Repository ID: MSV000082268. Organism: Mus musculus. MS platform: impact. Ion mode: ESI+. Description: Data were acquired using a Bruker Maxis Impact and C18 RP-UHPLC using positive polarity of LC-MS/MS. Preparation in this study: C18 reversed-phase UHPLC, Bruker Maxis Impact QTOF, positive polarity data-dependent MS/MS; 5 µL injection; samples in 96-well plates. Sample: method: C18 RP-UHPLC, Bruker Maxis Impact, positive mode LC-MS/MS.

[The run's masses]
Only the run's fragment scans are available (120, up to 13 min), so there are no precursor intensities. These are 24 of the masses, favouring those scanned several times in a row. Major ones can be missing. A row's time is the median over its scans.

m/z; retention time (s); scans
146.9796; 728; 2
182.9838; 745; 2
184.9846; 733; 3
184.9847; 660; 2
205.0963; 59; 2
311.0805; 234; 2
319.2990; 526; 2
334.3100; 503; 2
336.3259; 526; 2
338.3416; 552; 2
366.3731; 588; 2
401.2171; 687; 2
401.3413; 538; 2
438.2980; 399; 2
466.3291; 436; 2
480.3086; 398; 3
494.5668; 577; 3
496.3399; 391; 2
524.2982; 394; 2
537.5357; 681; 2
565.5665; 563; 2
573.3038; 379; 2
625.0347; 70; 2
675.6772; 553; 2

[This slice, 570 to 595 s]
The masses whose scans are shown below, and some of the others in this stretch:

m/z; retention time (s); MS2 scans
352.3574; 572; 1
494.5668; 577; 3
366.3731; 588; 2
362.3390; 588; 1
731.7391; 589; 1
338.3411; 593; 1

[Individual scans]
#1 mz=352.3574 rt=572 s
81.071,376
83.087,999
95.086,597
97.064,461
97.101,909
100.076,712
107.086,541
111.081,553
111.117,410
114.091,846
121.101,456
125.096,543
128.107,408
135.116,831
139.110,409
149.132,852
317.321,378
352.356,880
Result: Composition C23H46NO+; not identified further. Estimated probability 0.98. Likely class: Fatty Acyls.
Peaks: 95.086 = C7H11+; 97.064 = C6H9O+; 97.101 = C7H13+; 100.076 = C5H10NO+; 107.086 = C8H11+; 111.081 = C7H11O+; 111.117 = C8H15+; 114.091 = C6H12NO+; 121.101 = C9H13+; 125.096 = C8H13O+; 128.107 = C7H14NO+; 135.116 = C10H15+; 139.110 = C9H15O+; 149.132 = C11H17+; 352.356 = C23H46NO+ (precursor)

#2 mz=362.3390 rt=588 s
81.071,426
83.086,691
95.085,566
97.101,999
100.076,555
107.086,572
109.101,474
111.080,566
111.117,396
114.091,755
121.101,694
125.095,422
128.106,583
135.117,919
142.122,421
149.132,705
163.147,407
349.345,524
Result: Ion formula probably C22H45NNaO+. This ion alone may not settle the call. Estimated probability 0.83.
Peaks: 83.086 = C6H11+; 95.085 = C7H11+; 97.101 = C7H13+; 100.076 = C5H10NO+; 107.086 = C8H11+; 109.101 = C8H13+; 111.080 = C7H11O+; 111.117 = C8H15+; 114.091 = C6H12NO+; 121.101 = C9H13+; 128.106 = C7H14NO+; 135.117 = C10H15+; 142.122 = C8H16NO+; 149.132 = C11H17+; 163.147 = C12H19+

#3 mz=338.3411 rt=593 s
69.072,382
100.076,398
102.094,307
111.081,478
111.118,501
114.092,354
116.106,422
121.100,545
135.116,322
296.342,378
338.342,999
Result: C22H44NO+; most likely C22H43NO as [M+H]+. No structure assigned. Estimated probability 0.70.
Peaks: 100.076 = C5H10NO+; 111.081 = C7H11O+; 114.092 = C6H12NO+; 116.106 = C6H14NO+; 135.116 = C10H15+; 338.342 = C22H44NO+ (precursor)

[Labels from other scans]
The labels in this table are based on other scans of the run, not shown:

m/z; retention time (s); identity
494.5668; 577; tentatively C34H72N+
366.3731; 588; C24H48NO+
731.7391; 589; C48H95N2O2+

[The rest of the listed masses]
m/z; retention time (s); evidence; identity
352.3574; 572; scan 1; C23H46NO+
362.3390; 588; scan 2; tentatively C22H45NNaO+
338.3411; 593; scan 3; probably C22H43NO [M+H]+